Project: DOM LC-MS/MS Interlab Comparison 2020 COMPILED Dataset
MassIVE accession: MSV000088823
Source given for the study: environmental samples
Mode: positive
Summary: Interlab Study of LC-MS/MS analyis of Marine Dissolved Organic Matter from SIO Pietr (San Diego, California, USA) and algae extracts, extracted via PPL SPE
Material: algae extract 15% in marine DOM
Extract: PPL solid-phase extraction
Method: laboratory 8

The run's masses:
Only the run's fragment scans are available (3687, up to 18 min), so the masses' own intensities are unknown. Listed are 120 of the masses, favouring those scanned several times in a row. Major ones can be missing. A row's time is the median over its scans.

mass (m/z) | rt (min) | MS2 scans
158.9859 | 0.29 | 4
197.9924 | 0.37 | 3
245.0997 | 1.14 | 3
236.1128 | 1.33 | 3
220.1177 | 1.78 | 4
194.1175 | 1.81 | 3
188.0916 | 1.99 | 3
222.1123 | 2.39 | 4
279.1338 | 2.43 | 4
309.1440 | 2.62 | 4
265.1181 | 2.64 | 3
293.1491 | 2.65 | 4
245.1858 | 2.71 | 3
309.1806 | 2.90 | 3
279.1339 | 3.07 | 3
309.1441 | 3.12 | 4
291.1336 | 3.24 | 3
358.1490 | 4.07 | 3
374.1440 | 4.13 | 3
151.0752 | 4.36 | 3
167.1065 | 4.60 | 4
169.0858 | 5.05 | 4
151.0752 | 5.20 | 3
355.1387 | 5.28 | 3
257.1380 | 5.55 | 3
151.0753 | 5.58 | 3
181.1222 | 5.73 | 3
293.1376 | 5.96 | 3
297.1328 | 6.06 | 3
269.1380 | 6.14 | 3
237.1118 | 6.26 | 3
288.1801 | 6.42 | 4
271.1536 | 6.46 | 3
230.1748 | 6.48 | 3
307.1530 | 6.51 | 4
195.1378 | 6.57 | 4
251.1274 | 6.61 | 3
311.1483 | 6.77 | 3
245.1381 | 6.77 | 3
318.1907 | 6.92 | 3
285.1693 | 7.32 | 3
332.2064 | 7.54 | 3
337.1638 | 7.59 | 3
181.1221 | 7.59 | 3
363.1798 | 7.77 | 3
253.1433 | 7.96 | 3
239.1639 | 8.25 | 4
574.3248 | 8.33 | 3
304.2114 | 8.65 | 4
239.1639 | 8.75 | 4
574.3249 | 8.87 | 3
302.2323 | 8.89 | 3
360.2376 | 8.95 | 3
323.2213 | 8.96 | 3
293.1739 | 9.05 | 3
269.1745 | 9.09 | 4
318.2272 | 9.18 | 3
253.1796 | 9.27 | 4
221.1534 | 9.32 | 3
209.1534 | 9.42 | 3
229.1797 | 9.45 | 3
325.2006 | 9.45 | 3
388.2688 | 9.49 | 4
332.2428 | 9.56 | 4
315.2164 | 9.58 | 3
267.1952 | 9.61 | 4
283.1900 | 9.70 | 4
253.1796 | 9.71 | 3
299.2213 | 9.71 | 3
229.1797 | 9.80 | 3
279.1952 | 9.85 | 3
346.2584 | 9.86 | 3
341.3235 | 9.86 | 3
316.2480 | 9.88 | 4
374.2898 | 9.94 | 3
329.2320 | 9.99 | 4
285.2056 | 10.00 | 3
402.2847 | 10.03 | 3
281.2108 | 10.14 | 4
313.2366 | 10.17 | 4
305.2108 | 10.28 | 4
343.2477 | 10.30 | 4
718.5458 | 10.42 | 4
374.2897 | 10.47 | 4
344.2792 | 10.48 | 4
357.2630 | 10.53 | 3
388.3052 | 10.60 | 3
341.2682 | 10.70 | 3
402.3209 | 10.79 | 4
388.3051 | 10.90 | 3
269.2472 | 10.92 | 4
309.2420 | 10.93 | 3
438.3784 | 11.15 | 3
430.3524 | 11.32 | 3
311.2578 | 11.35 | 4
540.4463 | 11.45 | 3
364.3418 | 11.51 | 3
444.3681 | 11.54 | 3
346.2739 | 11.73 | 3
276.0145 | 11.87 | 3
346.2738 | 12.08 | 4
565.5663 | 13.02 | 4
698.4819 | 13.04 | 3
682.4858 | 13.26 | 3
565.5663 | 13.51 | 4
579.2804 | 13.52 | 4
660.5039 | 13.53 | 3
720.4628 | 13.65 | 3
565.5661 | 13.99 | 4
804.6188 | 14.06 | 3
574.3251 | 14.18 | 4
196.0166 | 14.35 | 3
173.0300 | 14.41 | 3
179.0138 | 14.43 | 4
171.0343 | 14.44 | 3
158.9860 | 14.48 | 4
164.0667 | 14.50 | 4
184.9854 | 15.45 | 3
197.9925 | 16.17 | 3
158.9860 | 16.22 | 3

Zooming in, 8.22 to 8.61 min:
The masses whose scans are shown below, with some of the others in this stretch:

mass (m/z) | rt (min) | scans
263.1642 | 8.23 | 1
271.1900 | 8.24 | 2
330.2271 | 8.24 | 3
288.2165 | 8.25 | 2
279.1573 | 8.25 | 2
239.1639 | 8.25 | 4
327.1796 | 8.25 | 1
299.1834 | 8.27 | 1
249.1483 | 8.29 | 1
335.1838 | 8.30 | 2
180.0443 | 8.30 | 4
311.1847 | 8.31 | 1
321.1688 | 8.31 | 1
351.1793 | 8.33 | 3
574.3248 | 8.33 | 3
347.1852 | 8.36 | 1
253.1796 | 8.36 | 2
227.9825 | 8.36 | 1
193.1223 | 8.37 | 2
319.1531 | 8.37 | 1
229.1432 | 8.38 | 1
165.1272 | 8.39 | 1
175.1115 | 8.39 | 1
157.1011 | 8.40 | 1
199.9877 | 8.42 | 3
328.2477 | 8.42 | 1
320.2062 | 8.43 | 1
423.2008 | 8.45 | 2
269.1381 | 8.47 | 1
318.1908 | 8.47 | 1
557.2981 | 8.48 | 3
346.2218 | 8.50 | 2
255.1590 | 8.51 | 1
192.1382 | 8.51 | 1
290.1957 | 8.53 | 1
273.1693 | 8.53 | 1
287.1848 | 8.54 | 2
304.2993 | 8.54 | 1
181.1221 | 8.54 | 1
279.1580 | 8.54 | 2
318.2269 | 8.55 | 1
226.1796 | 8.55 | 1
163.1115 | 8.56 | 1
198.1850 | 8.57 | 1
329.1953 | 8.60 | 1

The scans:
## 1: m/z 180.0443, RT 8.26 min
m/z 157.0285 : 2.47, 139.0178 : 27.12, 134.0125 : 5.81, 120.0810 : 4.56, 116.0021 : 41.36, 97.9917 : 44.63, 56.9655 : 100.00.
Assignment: Reads as calcium adduct ion (CaC6H10N3O+).

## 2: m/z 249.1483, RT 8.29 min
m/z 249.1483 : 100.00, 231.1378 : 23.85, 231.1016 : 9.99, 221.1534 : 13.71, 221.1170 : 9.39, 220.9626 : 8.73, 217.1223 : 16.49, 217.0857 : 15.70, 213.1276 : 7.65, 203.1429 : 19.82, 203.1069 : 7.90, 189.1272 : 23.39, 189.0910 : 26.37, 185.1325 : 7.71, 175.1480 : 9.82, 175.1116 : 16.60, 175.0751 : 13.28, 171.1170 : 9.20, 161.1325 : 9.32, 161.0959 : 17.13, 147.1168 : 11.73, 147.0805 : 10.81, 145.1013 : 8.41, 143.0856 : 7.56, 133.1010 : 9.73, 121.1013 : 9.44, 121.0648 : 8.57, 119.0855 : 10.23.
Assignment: Ion formula C15H21O3+; adduct and structure open.
Assigned peaks:
119.0855 C9H11+
121.0648 C8H9O+
121.1013 C9H13+
133.1010 C10H13+
143.0856 C11H11+
145.1013 C11H13+
147.0805 C10H11O+
147.1168 C11H15+
161.0959 C11H13O+ (loss of C4H8O2)
161.1325 C12H17+ (loss of C3H4O3)
171.1170 C13H15+ (loss of C2H6O3)
175.0751 C11H11O2+ (loss of C4H10O)
175.1116 C12H15O+ (loss of C3H6O2)
175.1480 C13H19+ (loss of C2H2O3)
185.1325 C14H17+ (loss of CH2O2 + H2O)
189.0910 C12H13O2+ (loss of C3H8O)
189.1272 C13H17O+ (loss of C2H4O2)
203.1069 C13H15O2+ (loss of C2H6O)
203.1429 C14H19O+ (loss of CH2O2)
213.1276 C15H17O+ (loss of 2 H2O)
217.1223 C14H17O2+ (loss of CH4O)
221.1170 C13H17O3+ (loss of C2H4)
221.1534 C14H21O2+ (loss of CO)
231.1378 C15H19O2+ (loss of H2O)
249.1483 C15H21O3+ (precursor)

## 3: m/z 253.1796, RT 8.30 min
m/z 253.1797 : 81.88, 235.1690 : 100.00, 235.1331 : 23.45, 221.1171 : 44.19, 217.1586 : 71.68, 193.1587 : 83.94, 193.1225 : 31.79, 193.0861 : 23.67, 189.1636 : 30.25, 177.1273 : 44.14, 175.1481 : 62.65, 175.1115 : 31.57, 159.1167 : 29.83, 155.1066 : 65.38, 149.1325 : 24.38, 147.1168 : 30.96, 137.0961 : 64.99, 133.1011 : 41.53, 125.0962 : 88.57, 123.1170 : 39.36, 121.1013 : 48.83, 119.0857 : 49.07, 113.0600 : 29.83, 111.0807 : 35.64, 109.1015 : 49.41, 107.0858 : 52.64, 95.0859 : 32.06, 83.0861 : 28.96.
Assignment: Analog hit: 5-hydroxyculmorin | CC1(C)C(O)CCC2(C)C3C(O)CC2(C)C(O)C31 | [M+H-H2O]+ | delta +15.9949 | +O. Ion formula C15H25O3+. The scaffold is a hypothesis.
Assigned peaks:
83.0861 C6H11+
95.0859 C7H11+
107.0858 C8H11+
109.1015 C8H13+
111.0807 C7H11O+
113.0600 C6H9O2+
119.0857 C9H11+
121.1013 C9H13+
123.1170 C9H15+
125.0962 C8H13O+
133.1011 C10H13+
137.0961 C9H13O+
147.1168 C11H15+
149.1325 C11H17+
159.1167 C12H15+
175.1115 C12H15O+
175.1481 C13H19+ (loss of C2H6O3)
177.1273 C12H17O+ (loss of C3H8O2)
193.1225 C12H17O2+ (loss of C3H8O)
193.1587 C13H21O+ (loss of C2H4O2)
217.1586 C15H21O+ (loss of 2 H2O)
235.1690 C15H23O2+ (loss of H2O)
253.1797 C15H25O3+ (precursor)

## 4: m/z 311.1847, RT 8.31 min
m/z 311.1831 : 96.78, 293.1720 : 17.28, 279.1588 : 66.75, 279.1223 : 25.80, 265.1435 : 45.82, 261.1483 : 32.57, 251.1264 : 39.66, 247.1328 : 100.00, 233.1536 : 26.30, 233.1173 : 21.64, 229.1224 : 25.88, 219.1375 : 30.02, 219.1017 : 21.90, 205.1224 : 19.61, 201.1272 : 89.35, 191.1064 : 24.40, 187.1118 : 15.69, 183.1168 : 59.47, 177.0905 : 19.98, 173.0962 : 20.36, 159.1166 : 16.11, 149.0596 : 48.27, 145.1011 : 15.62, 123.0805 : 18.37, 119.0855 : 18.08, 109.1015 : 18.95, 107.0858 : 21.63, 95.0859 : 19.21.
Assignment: Mass differences fit CH4O to 279.1588, C2H6O to 265.1435. Formula candidates: C17H27O5+, score 0.88. If C17H27O5+: fragment formulas: 279.1588 C16H23O4+, 265.1435 C15H21O4+, 261.1483 C16H21O3+, 247.1328 C15H19O3+, 233.1536 C15H21O2+, 233.1173 C14H17O3+, 229.1224 C15H17O2+, 219.1375 C14H19O2+, 205.1224 C13H17O2+, 201.1272 C14H17O+, 191.1064 C12H15O2+, 183.1168 C14H15+, 177.0905 C11H13O2+, 159.1166 C12H15+, 149.0596 C9H9O2+, 145.1011 C11H13+, 123.0805 C8H11O+, 119.0855 C9H11+, 109.1015 C8H13+, 107.0858 C8H11+, 95.0859 C7H11+. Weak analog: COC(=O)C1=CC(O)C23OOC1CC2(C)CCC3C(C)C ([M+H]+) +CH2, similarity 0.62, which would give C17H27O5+.

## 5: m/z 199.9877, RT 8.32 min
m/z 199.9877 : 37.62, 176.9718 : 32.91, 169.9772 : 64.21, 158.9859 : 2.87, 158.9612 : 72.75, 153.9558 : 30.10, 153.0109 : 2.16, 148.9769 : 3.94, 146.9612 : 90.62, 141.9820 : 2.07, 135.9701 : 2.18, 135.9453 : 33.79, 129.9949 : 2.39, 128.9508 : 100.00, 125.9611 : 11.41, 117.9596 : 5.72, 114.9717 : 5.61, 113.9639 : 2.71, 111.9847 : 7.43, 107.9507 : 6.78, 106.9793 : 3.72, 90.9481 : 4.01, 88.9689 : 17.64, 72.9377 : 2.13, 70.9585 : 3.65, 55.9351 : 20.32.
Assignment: Likely inorganic or metal-containing ion.

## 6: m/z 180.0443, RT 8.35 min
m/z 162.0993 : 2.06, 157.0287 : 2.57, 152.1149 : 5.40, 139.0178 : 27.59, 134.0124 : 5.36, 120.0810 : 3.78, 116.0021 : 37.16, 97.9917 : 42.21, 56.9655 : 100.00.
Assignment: Reads as calcium adduct ion (CaC6H10N3O+).

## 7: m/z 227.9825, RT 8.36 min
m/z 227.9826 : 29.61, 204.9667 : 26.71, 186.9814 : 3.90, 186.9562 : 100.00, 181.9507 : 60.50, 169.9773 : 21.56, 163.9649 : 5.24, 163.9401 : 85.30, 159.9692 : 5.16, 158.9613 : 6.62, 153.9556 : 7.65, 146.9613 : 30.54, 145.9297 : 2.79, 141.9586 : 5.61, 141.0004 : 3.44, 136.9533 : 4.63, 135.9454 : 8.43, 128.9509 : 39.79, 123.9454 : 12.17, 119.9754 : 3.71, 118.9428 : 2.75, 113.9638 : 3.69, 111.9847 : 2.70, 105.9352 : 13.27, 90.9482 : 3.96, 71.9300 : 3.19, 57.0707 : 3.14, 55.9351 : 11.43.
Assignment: Likely inorganic or metal-containing ion.

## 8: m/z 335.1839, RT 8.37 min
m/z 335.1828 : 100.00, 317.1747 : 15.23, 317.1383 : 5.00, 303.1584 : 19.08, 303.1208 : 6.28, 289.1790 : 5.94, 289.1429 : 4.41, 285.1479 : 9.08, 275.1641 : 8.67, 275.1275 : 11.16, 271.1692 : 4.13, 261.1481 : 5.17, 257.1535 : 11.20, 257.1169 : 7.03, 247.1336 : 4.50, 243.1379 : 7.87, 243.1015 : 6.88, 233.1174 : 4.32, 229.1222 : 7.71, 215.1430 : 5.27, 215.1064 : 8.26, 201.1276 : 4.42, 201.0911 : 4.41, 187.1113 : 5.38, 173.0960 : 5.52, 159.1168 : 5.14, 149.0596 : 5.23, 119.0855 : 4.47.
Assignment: Mass differences fit H2O to 317.1747, CH4O to 303.1584, CH2O2 to 289.1790, C2H4O2 to 275.1641. Low-mass fragments fit 173.0960 C12H13O+, 159.1168 C12H15+, 119.0855 C9H11+. Formula candidates: C18H24N4NaO+, score 0.19.

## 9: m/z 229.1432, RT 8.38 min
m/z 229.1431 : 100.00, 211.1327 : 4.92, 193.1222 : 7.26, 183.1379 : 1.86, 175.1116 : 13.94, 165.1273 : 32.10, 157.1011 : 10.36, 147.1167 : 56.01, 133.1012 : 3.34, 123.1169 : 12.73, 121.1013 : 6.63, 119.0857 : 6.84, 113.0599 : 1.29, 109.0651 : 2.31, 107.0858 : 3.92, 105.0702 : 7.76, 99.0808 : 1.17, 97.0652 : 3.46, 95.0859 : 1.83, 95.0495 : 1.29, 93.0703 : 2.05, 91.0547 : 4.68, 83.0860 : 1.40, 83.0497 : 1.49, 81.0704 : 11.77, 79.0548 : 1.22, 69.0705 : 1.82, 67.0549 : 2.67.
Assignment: [M+H]+ of C12H20O4. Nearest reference: FA 12:2;O2; the fit is partial. Only the carbons, unsaturation and extra oxygens of the chain are known.
Assigned peaks:
67.0549 C5H7+
69.0705 C5H9+
79.0548 C6H7+
81.0704 C6H9+
83.0497 C5H7O+
83.0860 C6H11+
91.0547 C7H7+
93.0703 C7H9+
95.0495 C6H7O+
95.0859 C7H11+
97.0652 C6H9O+
99.0808 C6H11O+
105.0702 C8H9+
107.0858 C8H11+
109.0651 C7H9O+
113.0599 C6H9O2+
119.0857 C9H11+
121.1013 C9H13+
123.1169 C9H15+
133.1012 C10H13+
147.1167 C11H15+
157.1011 C12H13+
165.1273 C11H17O+ (loss of CH2O2 + H2O)
175.1116 C12H15O+ (loss of 3 H2O)
183.1379 C11H19O2+ (loss of CH2O2)
193.1222 C12H17O2+ (loss of 2 H2O)
229.1431 C12H21O4+ (precursor)

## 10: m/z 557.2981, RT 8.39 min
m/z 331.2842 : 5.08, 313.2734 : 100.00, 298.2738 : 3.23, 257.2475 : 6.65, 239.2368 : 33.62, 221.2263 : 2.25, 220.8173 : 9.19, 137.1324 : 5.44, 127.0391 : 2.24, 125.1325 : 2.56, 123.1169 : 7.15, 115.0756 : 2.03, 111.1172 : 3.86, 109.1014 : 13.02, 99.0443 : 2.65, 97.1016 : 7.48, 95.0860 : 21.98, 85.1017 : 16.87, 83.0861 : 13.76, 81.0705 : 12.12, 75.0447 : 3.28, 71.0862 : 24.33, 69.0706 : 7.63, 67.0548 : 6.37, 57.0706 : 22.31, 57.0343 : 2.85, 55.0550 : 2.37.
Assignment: Probably SQMG 16:0, C25H48O11S, as [M+H]+.
Assigned peaks:
57.0706 C4H9+
67.0548 C5H7+
69.0706 C5H9+
71.0862 C5H11+
81.0705 C6H9+
83.0861 C6H11+
85.1017 C6H13+
95.0860 C7H11+
97.1016 C7H13+
109.1014 C8H13+
123.1169 C9H15+
137.1324 C10H17+
239.2368 C16H31O+
257.2475 C16H33O2+
313.2734 C19H37O3+
331.2842 C19H39O4+

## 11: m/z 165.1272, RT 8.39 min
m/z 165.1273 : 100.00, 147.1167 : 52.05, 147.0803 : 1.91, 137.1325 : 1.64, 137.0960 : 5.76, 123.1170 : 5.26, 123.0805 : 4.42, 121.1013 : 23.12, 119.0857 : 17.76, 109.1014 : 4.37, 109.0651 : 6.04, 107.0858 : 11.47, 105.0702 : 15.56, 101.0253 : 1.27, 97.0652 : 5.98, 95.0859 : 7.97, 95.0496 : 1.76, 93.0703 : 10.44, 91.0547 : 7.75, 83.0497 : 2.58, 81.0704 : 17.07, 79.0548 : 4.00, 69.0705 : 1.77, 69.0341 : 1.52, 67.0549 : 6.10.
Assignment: Ion formula C11H17O+; adduct and structure open. May be an in-source fragment.
Assigned peaks:
67.0549 C5H7+ (loss of C6H10O)
79.0548 C6H7+ (loss of C5H10O)
81.0704 C6H9+ (loss of C5H8O)
83.0497 C5H7O+ (loss of C6H10)
91.0547 C7H7+ (loss of C4H10O)
93.0703 C7H9+ (loss of C4H8O)
95.0859 C7H11+ (loss of C4H6O)
97.0652 C6H9O+ (loss of C5H8)
105.0702 C8H9+ (loss of C3H8O)
107.0858 C8H11+ (loss of C3H6O)
109.0651 C7H9O+ (loss of C4H8)
109.1014 C8H13+ (loss of C3H4O)
119.0857 C9H11+ (loss of C2H6O)
121.1013 C9H13+ (loss of C2H4O)
123.0805 C8H11O+ (loss of C3H6)
123.1170 C9H15+ (loss of C2H2O)
137.0960 C9H13O+ (loss of C2H4)
147.1167 C11H15+ (loss of H2O)
165.1273 C11H17O+ (precursor)

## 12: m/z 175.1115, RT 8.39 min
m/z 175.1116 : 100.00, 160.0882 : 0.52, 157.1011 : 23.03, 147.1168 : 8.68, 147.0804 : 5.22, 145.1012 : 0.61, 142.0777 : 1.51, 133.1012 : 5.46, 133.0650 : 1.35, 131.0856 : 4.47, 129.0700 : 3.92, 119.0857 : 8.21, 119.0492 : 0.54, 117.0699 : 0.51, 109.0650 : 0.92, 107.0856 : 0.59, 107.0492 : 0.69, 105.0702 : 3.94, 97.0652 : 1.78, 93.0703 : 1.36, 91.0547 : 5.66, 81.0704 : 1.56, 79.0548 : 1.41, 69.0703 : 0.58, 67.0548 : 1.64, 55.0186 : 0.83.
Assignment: Ion formula C12H15O+; adduct and structure open. May be an in-source fragment.
Assigned peaks:
67.0548 C5H7+
79.0548 C6H7+ (loss of C6H8O)
81.0704 C6H9+ (loss of C6H6O)
91.0547 C7H7+ (loss of C5H8O)
93.0703 C7H9+ (loss of C5H6O)
97.0652 C6H9O+ (loss of C6H6)
105.0702 C8H9+ (loss of C4H6O)
119.0857 C9H11+ (loss of C3H4O)
129.0700 C10H9+ (loss of C2H6O)
131.0856 C10H11+ (loss of C2H4O)
133.0650 C9H9O+ (loss of C3H6)
133.1012 C10H13+ (loss of C2H2O)
147.0804 C10H11O+ (loss of C2H4)
147.1168 C11H15+ (loss of CO)
157.1011 C12H13+ (loss of H2O)
175.1116 C12H15O+ (precursor)

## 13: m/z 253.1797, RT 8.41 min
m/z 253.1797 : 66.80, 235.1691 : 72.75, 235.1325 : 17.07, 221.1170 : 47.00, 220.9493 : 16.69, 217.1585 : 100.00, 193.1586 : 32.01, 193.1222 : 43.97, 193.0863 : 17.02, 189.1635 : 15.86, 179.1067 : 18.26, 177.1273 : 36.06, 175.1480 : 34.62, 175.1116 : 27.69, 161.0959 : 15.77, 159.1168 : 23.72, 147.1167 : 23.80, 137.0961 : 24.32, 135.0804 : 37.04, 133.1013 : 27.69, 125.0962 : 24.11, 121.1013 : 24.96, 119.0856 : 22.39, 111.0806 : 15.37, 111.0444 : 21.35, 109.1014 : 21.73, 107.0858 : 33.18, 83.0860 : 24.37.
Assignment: C15H25O3+; most likely C15H24O3 as [M+H]+. No structure assigned.
Assigned peaks:
83.0860 C6H11+
107.0858 C8H11+
109.1014 C8H13+
111.0444 C6H7O2+
111.0806 C7H11O+
119.0856 C9H11+
121.1013 C9H13+
125.0962 C8H13O+
133.1013 C10H13+
135.0804 C9H11O+
137.0961 C9H13O+
147.1167 C11H15+
159.1168 C12H15+
175.1116 C12H15O+
175.1480 C13H19+ (loss of C2H6O3)
177.1273 C12H17O+ (loss of C3H8O2)
179.1067 C11H15O2+ (loss of C4H10O)
189.1635 C14H21+ (loss of CH2O2 + H2O)
193.1222 C12H17O2+ (loss of C3H8O)
193.1586 C13H21O+ (loss of C2H4O2)
217.1585 C15H21O+ (loss of 2 H2O)
235.1691 C15H23O2+ (loss of H2O)
253.1797 C15H25O3+ (precursor)
Ranked candidates for C15H24O3 [M+H]+:
tricinonoic acid, C=C(C=CC(CCC(C)=O)C(C)C)CCC(=O)O: 6%
7-methylidene-10-oxo-4-propan-2-ylundec-5-enoic acid, C=C(C=CC(CCC(=O)O)C(C)C)CCC(C)=O: 5%
something else: 89%

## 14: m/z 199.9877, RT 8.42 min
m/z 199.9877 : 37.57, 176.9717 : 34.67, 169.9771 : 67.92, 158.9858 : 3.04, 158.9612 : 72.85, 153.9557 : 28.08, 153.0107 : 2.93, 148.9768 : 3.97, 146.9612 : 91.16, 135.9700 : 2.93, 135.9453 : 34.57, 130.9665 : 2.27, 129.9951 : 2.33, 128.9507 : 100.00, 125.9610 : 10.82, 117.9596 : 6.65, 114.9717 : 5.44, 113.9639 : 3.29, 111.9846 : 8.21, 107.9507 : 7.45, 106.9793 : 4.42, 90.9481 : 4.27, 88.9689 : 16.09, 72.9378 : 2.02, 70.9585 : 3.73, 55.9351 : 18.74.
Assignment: Likely inorganic or metal-containing ion.

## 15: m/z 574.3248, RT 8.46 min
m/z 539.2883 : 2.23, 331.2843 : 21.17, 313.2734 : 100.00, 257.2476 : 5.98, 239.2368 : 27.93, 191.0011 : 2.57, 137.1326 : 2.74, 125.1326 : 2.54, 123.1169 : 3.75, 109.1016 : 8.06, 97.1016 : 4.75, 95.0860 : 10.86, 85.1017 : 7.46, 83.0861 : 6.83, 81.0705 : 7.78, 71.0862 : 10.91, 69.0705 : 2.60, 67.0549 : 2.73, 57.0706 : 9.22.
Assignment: Tentatively the lipid SQMG 16:0 (C25H48O11S, [M+NH4]+).
Assigned peaks:
57.0706 C4H9+
71.0862 C5H11+
81.0705 C6H9+
83.0861 C6H11+
85.1017 C6H13+
95.0860 C7H11+
97.1016 C7H13+
109.1016 C8H13+
239.2368 C16H31O+
257.2476 C16H33O2+
313.2734 C19H37O3+
331.2843 C19H39O4+

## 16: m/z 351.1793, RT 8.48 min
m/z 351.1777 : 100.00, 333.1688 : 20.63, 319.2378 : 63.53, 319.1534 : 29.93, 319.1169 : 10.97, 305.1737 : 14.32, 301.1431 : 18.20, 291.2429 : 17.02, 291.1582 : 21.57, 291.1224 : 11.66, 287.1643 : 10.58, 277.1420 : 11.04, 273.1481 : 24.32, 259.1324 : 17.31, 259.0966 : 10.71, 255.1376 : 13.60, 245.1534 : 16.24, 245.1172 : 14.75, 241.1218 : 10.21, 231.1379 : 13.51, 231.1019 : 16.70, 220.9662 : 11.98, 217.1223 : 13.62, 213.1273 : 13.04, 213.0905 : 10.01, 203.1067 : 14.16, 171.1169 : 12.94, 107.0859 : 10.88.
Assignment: Mass differences fit H2O to 333.1688, CH4O to 319.1534, CH2O2 to 305.1737, C2H4O2 to 291.1582. Low-mass fragments fit 171.1169 C13H15+, 107.0859 C8H11+.

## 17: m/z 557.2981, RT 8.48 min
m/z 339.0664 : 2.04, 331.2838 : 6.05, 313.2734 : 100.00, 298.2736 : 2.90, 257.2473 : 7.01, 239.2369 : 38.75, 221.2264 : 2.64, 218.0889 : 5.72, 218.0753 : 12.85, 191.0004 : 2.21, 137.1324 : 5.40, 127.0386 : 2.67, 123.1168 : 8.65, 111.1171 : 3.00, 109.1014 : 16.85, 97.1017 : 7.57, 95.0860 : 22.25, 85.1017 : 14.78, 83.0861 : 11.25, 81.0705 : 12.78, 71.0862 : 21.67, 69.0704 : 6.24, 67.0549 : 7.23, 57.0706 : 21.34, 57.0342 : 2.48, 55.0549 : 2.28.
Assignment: Probably SQMG 16:0, C25H48O11S, as [M+H]+.
Assigned peaks:
57.0706 C4H9+
67.0549 C5H7+
69.0704 C5H9+
71.0862 C5H11+
81.0705 C6H9+
83.0861 C6H11+
85.1017 C6H13+
95.0860 C7H11+
97.1017 C7H13+
109.1014 C8H13+
123.1168 C9H15+
137.1324 C10H17+
239.2369 C16H31O+
257.2473 C16H33O2+
313.2734 C19H37O3+

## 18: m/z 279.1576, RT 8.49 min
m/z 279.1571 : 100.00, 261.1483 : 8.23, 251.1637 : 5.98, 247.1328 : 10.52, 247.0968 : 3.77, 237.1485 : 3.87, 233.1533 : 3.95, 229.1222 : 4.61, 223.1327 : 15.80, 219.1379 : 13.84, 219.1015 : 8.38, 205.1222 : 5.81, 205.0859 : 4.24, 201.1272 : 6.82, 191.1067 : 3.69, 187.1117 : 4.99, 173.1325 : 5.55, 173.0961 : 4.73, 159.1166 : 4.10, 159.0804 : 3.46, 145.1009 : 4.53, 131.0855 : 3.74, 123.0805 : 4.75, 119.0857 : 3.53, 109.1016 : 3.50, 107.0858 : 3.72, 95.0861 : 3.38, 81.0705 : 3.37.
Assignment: Mass differences fit H2O to 261.1483, CO to 251.1637, CH4O to 247.1328, C2H4O2 to 219.1379. Formula candidates: C10H24N4O3P+, score 0.72. The first would be C10H23N4O3P as [M+H]+. If C10H24N4O3P+: assigned ions: 109.1016 C8H13+, 107.0858 C8H11+, 95.0861 C7H11+, 81.0705 C6H9+.

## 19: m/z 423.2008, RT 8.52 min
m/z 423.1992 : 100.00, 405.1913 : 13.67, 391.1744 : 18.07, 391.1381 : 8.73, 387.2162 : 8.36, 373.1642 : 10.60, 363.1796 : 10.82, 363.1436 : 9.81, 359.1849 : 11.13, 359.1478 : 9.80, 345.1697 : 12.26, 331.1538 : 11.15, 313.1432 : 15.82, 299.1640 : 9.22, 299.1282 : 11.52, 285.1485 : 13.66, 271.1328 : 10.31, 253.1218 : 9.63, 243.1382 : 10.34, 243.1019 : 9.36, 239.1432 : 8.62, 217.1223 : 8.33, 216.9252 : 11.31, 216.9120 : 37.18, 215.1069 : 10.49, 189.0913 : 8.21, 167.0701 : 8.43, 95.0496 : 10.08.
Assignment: Mass differences fit H2O to 405.1913, C2H4O2 to 363.1796, CH2O2 + H2O to 359.1849, C6H12O6 to 243.1382. Low-mass fragments fit 95.0496 C6H7O+.

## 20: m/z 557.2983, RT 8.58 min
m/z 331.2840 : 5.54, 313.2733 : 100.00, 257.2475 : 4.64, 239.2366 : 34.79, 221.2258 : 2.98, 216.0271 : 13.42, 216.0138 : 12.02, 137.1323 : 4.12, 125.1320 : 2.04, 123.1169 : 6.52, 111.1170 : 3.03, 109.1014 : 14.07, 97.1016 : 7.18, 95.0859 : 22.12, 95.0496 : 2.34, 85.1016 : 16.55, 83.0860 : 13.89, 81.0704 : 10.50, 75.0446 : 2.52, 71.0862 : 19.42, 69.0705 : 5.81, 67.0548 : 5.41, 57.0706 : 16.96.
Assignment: Ion formula C25H49O11S+; adduct and structure open. Class: Glycerolipids.
Assigned peaks:
57.0706 C4H9+
67.0548 C5H7+
69.0705 C5H9+
71.0862 C5H11+
81.0704 C6H9+
83.0860 C6H11+
85.1016 C6H13+
95.0859 C7H11+
97.1016 C7H13+
109.1014 C8H13+
123.1169 C9H15+
137.1323 C10H17+
216.0271 C8H8O7+•
239.2366 C16H31O+
257.2475 C16H33O2+
331.2840 C19H39O4+

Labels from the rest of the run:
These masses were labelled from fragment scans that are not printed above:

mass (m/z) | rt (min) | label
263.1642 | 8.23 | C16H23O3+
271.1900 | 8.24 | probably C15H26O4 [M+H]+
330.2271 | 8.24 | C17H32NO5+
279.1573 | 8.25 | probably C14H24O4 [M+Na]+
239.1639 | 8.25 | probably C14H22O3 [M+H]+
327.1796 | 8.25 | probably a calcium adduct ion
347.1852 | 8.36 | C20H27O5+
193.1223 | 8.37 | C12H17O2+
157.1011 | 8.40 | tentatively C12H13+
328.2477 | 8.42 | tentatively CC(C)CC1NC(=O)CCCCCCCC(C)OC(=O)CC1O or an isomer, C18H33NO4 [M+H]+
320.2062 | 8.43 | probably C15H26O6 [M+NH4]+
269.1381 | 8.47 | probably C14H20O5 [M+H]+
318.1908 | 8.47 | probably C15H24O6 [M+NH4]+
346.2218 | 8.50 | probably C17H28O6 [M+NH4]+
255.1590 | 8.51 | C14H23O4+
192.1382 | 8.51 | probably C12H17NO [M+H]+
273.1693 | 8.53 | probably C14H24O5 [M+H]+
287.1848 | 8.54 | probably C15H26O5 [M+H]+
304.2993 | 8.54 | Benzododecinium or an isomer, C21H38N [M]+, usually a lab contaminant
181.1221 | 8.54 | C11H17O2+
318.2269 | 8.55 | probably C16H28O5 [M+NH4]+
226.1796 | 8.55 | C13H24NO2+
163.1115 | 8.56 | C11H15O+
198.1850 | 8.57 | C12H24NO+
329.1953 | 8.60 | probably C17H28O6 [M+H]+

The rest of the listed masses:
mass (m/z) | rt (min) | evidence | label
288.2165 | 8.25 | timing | probably [M+NH4]+ of the molecule that gives 271.1900 (C15H26O4)
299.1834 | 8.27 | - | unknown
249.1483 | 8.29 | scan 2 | C15H21O3+
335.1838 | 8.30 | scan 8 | unknown
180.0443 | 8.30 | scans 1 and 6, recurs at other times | probably a calcium adduct ion (perhaps background, or a peak's tail)
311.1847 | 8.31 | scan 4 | unknown
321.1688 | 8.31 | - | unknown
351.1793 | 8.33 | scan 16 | unknown
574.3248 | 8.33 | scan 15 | tentatively SQMG 16:0, C25H48O11S [M+NH4]+
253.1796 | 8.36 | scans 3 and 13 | probably C15H24O3 [M+H]+
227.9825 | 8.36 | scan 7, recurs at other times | probably an inorganic or metal-containing ion (perhaps background, or a peak's tail)
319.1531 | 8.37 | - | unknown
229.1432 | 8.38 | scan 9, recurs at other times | tentatively FA 12:2;O2 or an isomer, C12H20O4 [M+H]+ (perhaps background, or a peak's tail)
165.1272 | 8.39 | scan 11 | C11H17O+
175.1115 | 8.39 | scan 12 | C12H15O+
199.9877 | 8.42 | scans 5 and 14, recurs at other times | probably an inorganic or metal-containing ion (perhaps background, or a peak's tail)
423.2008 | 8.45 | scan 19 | unknown
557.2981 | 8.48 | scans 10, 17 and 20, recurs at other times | likely SQMG 16:0, C25H48O11S [M+H]+ (perhaps background, or a peak's tail)
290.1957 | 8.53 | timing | probably [M+NH4]+ of the molecule that gives 273.1693 (C14H24O5)
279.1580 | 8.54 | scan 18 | unknown

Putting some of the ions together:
- At 8.24 min, 2 masses probably come from one molecule, C15H26O4: 271.1900 [M+H]+ and 288.2165 [M+NH4]+.
- At 8.53 min, 2 masses probably come from one molecule, C14H24O5: 273.1693 [M+H]+ and 290.1957 [M+NH4]+.